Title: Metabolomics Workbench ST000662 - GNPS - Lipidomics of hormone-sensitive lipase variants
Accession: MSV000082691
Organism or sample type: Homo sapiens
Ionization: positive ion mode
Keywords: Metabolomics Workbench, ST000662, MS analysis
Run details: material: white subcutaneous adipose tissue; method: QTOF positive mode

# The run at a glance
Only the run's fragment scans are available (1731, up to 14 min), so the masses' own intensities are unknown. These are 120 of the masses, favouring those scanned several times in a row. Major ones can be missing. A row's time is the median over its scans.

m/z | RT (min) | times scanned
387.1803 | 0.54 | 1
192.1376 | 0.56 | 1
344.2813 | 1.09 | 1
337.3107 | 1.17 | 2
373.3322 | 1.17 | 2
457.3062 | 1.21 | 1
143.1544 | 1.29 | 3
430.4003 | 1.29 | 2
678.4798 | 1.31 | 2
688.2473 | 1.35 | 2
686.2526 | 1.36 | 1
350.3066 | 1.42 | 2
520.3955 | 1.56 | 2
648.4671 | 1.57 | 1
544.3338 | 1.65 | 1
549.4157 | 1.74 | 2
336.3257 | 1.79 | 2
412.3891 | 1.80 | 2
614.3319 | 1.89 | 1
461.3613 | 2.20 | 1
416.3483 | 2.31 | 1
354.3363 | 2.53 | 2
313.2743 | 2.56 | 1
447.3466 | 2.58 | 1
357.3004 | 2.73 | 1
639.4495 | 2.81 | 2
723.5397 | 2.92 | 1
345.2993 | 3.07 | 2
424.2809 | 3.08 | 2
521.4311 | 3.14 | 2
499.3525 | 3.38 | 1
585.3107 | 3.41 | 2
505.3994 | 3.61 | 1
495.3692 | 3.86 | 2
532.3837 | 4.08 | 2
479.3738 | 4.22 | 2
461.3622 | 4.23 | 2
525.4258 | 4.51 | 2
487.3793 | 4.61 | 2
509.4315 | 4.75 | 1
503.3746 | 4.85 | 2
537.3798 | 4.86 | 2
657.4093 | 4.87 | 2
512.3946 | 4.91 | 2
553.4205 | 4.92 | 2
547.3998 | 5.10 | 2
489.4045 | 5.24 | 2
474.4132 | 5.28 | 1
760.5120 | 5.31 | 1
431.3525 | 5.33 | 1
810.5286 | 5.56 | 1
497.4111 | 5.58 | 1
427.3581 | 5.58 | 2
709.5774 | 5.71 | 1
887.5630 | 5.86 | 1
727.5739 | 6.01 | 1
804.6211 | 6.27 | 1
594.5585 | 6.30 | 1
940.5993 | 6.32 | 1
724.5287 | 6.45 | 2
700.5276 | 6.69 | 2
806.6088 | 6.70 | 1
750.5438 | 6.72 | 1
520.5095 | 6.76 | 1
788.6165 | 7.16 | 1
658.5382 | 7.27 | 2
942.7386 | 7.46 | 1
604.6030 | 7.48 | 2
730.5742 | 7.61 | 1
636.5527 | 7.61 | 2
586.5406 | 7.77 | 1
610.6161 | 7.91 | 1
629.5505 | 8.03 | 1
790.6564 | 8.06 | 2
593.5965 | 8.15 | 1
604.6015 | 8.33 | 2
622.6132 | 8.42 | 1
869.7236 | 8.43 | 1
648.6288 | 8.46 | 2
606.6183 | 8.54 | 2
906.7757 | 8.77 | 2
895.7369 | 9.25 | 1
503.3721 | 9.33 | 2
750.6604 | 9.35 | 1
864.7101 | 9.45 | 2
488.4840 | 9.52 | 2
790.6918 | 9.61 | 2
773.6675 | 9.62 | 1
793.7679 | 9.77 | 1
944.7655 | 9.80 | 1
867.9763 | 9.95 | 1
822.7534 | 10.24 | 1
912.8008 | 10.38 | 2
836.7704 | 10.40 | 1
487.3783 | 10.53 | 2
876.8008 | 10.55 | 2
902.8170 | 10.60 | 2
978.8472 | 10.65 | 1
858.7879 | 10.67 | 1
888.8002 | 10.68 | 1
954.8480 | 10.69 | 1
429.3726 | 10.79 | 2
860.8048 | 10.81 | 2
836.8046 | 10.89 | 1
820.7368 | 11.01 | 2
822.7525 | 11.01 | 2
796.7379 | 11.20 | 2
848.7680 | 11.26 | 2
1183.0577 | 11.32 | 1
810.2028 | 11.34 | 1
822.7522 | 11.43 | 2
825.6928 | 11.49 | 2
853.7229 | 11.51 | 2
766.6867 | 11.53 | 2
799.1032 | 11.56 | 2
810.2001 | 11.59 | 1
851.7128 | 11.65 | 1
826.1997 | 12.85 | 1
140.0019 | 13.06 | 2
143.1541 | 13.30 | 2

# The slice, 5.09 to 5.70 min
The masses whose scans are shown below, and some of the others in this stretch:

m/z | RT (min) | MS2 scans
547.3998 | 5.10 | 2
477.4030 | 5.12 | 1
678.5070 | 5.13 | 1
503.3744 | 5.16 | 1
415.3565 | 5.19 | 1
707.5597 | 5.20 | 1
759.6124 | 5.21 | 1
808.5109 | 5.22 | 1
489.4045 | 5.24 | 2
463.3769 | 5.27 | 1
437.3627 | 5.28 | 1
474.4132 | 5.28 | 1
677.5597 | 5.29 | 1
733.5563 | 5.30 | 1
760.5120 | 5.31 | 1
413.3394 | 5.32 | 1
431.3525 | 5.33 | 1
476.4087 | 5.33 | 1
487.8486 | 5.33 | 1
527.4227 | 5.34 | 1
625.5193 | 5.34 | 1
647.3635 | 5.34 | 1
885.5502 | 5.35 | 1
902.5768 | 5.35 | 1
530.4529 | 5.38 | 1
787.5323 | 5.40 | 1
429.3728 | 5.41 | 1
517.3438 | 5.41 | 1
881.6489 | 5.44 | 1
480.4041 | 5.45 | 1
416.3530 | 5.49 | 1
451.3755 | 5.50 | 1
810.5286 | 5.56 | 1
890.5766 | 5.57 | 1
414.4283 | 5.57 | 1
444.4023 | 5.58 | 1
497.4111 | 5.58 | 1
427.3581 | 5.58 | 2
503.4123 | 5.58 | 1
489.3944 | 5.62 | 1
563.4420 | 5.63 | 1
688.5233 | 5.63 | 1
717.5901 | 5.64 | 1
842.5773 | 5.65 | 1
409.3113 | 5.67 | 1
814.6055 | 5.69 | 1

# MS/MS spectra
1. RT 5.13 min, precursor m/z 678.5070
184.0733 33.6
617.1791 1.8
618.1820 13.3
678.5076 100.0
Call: Level 3: PC 28:0 | C36H72NO8P | [M+H]+. Sum composition; the individual chains are not resolved.
Peaks: 184.0733 C5H15NO4P+; 678.5076 C36H73NO8P+ (precursor)

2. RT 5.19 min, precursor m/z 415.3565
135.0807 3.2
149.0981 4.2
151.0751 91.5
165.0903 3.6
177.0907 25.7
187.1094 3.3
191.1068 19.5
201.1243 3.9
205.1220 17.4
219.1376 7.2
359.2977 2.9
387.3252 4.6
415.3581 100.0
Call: Composition C28H47O2+; not identified further. (p = 0.99).
Ranked candidates for C28H46O2 [M+H]+: CC(C)=CCCC(C)CCCC(C)CCCC1(C)CCc2cc(O)c(C)c(C)c2O1 0.08; CC(C)=CCCC(C)CCCC(C)CCCC1(C)CCc2c(C)c(O)cc(C)c2O1 0.07; something else 0.85
Peaks: 151.0751 C9H11O2+; 177.0907 C11H13O2+; 191.1068 C12H15O2+; 205.1220 C13H17O2+; 219.1376 C14H19O2+; 387.3252 C26H43O2+; 415.3581 C28H47O2+ (precursor)

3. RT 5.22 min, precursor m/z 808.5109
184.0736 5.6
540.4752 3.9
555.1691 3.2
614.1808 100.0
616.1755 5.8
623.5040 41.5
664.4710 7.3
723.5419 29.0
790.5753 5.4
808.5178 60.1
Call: Level 3: PS 38:6 | C44H74NO10P | [M+H]+.
Peaks: 664.4710 C38H67NO6P+; 808.5178 C44H75NO10P+ (precursor)

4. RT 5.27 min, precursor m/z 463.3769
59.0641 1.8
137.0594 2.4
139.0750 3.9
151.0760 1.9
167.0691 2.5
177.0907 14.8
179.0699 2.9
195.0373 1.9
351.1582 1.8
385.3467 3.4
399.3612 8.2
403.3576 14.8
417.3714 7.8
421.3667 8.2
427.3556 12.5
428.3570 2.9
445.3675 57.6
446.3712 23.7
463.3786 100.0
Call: Ion C29H51O4+, likely [M+H]+ of C29H50O4; structure open. (p = 0.84).
Ranked candidates for C29H50O4 [M+H]+: CC1=C(C)C(=O)C2(CCC(C)(O)CCCC(C)CCCC(C)CCCC(C)C)OC2(C)C1=O 0.12; Alpha-Tocospiro A, CC(=O)C1(O)C(C)=C(C)C(=O)C12CCC(C)(CCCC(C)CCCC(C)CCCC(C)C)O2 0.11; CC1=C(CCC(C)(O)CCCC(C)CCCC(C)CCCC(C)C)C(=O)C2(C)OC2(C)C1=O 0.11; CC(=O)C12OC(C)(CCCC(C)CCCC(C)CCCC(C)C)CCC1(O)C(=O)C(C)=C2C 0.05; CC1=C2CCC(C)(CCCC(C)CCCC(C)CCCC(C)C)OC23OC3(C)C(C)(O)C1=O 0.03; something else 0.58
Peaks: 137.0594 C8H9O2+; 139.0750 C8H11O2+; 177.0907 C11H13O2+; 179.0699 C10H11O3+; 385.3467 C27H45O+; 399.3612 C28H47O+; 403.3576 C27H47O2+; 417.3714 C28H49O2+; 421.3667 C27H49O3+; 427.3556 C29H47O2+; 445.3675 C29H49O3+; 463.3786 C29H51O4+ (precursor)

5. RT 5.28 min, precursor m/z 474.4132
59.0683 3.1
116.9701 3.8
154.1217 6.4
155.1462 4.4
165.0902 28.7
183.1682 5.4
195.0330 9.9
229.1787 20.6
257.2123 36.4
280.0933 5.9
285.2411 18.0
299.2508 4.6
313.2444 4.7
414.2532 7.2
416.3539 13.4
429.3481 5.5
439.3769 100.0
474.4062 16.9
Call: Lipid: DG 24:0 (C27H52O5, [M+NH4]+).
Peaks: 165.0902 C10H13O2+; 229.1787 C13H25O3+; 257.2123 C15H29O3+; 285.2411 C17H33O3+; 439.3769 C27H51O4+

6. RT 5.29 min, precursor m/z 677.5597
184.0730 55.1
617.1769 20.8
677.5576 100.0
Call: sphingomyelin; SM 32:0;O2; C37H77N2O6P; [M+H]+. Sum composition; the individual chains are not resolved.
Peaks: 184.0730 C5H15NO4P+; 677.5576 C37H78N2O6P+ (precursor)

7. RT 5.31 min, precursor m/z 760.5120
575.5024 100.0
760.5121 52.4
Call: Best ion formula, uncertain: C40H75NO10P+. (p = 0.87). Class: Glycerophospholipids.
Peaks: 575.5024 C37H67O4+; 760.5121 C40H75NO10P+ (precursor)

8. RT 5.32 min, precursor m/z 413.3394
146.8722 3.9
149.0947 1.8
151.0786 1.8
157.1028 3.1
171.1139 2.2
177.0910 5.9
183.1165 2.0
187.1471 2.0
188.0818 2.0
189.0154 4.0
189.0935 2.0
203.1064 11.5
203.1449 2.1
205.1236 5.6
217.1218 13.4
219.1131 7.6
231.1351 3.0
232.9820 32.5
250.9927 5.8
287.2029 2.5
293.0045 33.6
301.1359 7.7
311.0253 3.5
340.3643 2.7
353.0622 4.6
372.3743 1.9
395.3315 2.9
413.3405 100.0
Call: Best ion formula, uncertain: C28H45O2+. This ion alone may not settle the call.

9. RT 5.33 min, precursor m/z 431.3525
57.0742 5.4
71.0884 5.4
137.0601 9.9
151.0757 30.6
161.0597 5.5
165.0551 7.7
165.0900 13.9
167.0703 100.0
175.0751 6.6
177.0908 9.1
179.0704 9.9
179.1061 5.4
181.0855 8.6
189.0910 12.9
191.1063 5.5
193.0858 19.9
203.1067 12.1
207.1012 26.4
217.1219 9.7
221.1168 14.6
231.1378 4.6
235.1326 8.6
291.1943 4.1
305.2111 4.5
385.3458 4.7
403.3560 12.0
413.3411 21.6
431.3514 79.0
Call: Composition C28H47O3+; not identified further. (p = 0.99).
Peaks: 137.0601 C8H9O2+; 151.0757 C9H11O2+; 161.0597 C10H9O2+; 165.0551 C9H9O3+; 167.0703 C9H11O3+; 175.0751 C11H11O2+; 177.0908 C11H13O2+; 179.0704 C10H11O3+; 179.1061 C11H15O2+; 181.0855 C10H13O3+; 189.0910 C12H13O2+; 191.1063 C12H15O2+; 193.0858 C11H13O3+; 203.1067 C13H15O2+; 207.1012 C12H15O3+; 217.1219 C14H17O2+; 221.1168 C13H17O3+; 231.1378 C15H19O2+; 235.1326 C14H19O3+; 291.1943 C18H27O3+; 305.2111 C19H29O3+; 385.3458 C27H45O+; 403.3560 C27H47O2+; 413.3411 C28H45O2+; 431.3514 C28H47O3+ (precursor)

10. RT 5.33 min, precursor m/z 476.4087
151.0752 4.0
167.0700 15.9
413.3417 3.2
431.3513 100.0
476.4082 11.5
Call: Mass differences fit C2H7N to 431.3513. Formula candidates: C30H54NO3+ 0.88. The first would be C30H53NO3 as [M+H]+. Under C30H54NO3+: peaks explained: 431.3513 C28H47O3+, 167.0700 C9H11O3+. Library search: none.

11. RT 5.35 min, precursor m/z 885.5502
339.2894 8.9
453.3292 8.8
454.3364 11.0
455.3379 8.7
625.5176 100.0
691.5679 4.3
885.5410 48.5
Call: Ion C47H82O13P+, likely [M+H]+ of C47H81O13P; structure open. (p = 0.94). Class: Glycerophospholipids.
Peaks: 339.2894 C21H39O3+; 455.3379 C26H47O6+; 885.5410 C47H82O13P+ (precursor)

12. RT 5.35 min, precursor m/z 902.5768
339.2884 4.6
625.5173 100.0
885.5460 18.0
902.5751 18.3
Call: Comes out with scan 11, and together they fit one molecule, C47H81O13P, as [M+H]+ there and [M+NH4]+ here. The ion is then C47H85NO13P+.
Peaks: 339.2884 C21H39O3+; 885.5460 C47H82O13P+; 902.5751 C47H85NO13P+ (precursor)

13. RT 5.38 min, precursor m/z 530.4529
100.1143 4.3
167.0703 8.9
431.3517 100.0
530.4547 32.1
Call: Composition C34H60NO3+; not identified further. (p = 0.97).
Peaks: 167.0703 C9H11O3+; 431.3517 C28H47O3+; 530.4547 C34H60NO3+ (precursor)

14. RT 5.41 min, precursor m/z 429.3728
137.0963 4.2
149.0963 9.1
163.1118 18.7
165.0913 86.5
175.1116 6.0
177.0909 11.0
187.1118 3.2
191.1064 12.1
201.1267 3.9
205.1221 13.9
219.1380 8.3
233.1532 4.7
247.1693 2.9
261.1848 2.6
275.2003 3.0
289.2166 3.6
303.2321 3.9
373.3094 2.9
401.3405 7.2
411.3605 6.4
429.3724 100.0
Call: Composition C29H49O2+; not identified further. (p = 0.99). Class: Prenol lipids.
Peaks: 137.0963 C9H13O+; 149.0963 C10H13O+; 163.1118 C11H15O+; 165.0913 C10H13O2+; 175.1116 C12H15O+; 177.0909 C11H13O2+; 191.1064 C12H15O2+; 201.1267 C14H17O+; 205.1221 C13H17O2+; 219.1380 C14H19O2+; 233.1532 C15H21O2+; 289.2166 C19H29O2+; 303.2321 C20H31O2+; 401.3405 C27H45O2+; 411.3605 C29H47O+; 429.3724 C29H49O2+ (precursor)

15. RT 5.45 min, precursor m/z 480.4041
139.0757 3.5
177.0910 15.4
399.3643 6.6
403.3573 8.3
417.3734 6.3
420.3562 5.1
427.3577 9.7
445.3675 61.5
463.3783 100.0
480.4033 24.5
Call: Composition C29H54NO4+; not identified further. (p = 1.00).
Peaks: 177.0910 C11H13O2+; 399.3643 C28H47O+; 403.3573 C27H47O2+; 417.3734 C28H49O2+; 427.3577 C29H47O2+; 445.3675 C29H49O3+; 463.3783 C29H51O4+; 480.4033 C29H54NO4+ (precursor)

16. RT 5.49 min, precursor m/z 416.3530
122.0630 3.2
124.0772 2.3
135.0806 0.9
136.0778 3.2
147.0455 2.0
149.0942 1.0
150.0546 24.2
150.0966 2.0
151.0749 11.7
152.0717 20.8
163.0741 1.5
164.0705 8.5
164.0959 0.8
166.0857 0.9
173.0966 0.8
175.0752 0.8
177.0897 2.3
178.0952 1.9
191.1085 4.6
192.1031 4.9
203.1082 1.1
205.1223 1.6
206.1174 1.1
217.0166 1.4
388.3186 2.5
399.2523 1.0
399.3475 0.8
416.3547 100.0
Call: Best ion formula, uncertain: C27H46NO2+. (p = 0.56).
Peaks: 150.0546 C8H8NO2+; 151.0749 C9H11O2+; 152.0717 C8H10NO2+; 164.0705 C9H10NO2+; 192.1031 C11H14NO2+; 205.1223 C13H17O2+; 206.1174 C12H16NO2+; 416.3547 C27H46NO2+ (precursor)

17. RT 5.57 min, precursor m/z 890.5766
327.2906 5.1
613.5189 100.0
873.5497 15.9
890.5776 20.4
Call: Ion C46H85NO13P+, likely [M+NH4]+ of C46H81O13P; structure open. (p = 0.99). Class: Glycerophospholipids.
Peaks: 327.2906 C20H39O3+; 613.5189 C40H69O4+; 873.5497 C46H82O13P+; 890.5776 C46H85NO13P+ (precursor)

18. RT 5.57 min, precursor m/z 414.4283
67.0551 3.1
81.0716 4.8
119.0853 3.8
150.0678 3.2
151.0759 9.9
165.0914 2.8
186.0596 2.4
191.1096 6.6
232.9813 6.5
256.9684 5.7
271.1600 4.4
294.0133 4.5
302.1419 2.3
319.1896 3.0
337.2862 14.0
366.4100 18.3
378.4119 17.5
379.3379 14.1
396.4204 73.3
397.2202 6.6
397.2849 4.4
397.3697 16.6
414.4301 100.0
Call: Formula candidates: C26H56NO2+ 0.82. The first would be C26H55NO2 as [M+H]+. Under C26H56NO2+: assigned ions: 396.4204 C26H54NO+, 378.4119 C26H52N+, 366.4100 C25H52N+, 67.0551 C5H7+. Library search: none.

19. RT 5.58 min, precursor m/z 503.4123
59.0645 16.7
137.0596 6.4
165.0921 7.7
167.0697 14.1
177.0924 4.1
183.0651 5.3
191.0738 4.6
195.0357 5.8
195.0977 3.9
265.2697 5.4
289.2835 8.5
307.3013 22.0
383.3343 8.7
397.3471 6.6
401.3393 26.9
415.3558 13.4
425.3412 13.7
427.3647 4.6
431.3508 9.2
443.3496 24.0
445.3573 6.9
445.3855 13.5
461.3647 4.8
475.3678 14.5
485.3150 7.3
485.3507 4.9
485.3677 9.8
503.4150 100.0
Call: Mass differences fit C3H6 to 461.3647. By mass alone: 165.0921 C10H13O2+. No confident formula. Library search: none.

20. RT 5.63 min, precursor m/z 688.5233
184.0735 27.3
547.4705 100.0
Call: Probably PC O-30:2, C38H74NO7P, as [M+H]+. (p = 0.75).
Peaks: 184.0735 C5H15NO4P+; 547.4705 C35H63O4+

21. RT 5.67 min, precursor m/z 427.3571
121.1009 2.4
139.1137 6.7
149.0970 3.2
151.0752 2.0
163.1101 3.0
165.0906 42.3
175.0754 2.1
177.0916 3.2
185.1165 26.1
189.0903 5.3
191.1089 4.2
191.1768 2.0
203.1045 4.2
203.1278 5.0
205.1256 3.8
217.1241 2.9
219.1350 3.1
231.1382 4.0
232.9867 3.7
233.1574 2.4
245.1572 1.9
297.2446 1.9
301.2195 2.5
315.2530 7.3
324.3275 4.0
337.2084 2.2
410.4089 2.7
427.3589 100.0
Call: Best ion formula, uncertain: C29H47O2+. The call may need more than this one scan.

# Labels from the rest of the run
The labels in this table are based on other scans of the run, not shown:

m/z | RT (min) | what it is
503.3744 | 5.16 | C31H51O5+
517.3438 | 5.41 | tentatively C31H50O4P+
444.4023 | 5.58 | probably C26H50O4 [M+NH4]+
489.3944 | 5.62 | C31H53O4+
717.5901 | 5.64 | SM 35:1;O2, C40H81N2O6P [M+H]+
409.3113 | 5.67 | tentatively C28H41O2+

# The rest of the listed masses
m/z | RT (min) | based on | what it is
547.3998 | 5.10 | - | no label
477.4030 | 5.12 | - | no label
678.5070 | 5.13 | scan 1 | PC 28:0, C36H72NO8P [M+H]+
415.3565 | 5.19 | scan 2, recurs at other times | C28H47O2+ (perhaps background, or a peak's tail)
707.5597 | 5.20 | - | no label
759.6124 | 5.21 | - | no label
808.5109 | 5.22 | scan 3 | PS 38:6, C44H74NO10P [M+H]+
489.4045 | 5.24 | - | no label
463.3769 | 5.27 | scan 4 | probably C29H50O4 [M+H]+
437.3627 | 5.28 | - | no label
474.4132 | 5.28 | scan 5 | DG 24:0, C27H52O5 [M+NH4]+
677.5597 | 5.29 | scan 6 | SM 32:0;O2, C37H77N2O6P [M+H]+
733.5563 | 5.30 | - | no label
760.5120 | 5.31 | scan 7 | tentatively C40H75NO10P+
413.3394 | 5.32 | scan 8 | tentatively C28H45O2+
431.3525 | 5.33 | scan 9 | C28H47O3+
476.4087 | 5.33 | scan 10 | no label
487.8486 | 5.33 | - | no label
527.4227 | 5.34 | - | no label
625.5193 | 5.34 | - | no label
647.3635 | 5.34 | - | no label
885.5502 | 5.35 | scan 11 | probably C47H81O13P [M+H]+
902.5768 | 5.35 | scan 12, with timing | probably [M+NH4]+ of the molecule that gives 885.5502 (C47H81O13P)
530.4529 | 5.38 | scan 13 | C34H60NO3+
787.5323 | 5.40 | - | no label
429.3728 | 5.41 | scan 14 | C29H49O2+
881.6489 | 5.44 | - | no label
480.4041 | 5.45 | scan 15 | C29H54NO4+
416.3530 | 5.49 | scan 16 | tentatively C27H46NO2+
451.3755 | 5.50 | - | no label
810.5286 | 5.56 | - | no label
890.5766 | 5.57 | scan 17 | probably C46H81O13P [M+NH4]+
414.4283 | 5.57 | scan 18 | no label
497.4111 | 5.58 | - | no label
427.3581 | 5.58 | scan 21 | tentatively C29H47O2+
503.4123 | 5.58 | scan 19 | no label
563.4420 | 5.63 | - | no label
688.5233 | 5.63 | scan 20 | likely PC O-30:2, C38H74NO7P [M+H]+
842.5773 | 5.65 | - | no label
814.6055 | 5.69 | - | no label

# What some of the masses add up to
- At 5.35 min, 2 masses probably come from one molecule, C47H81O13P: 885.5502 [M+H]+ and 902.5768 [M+NH4]+.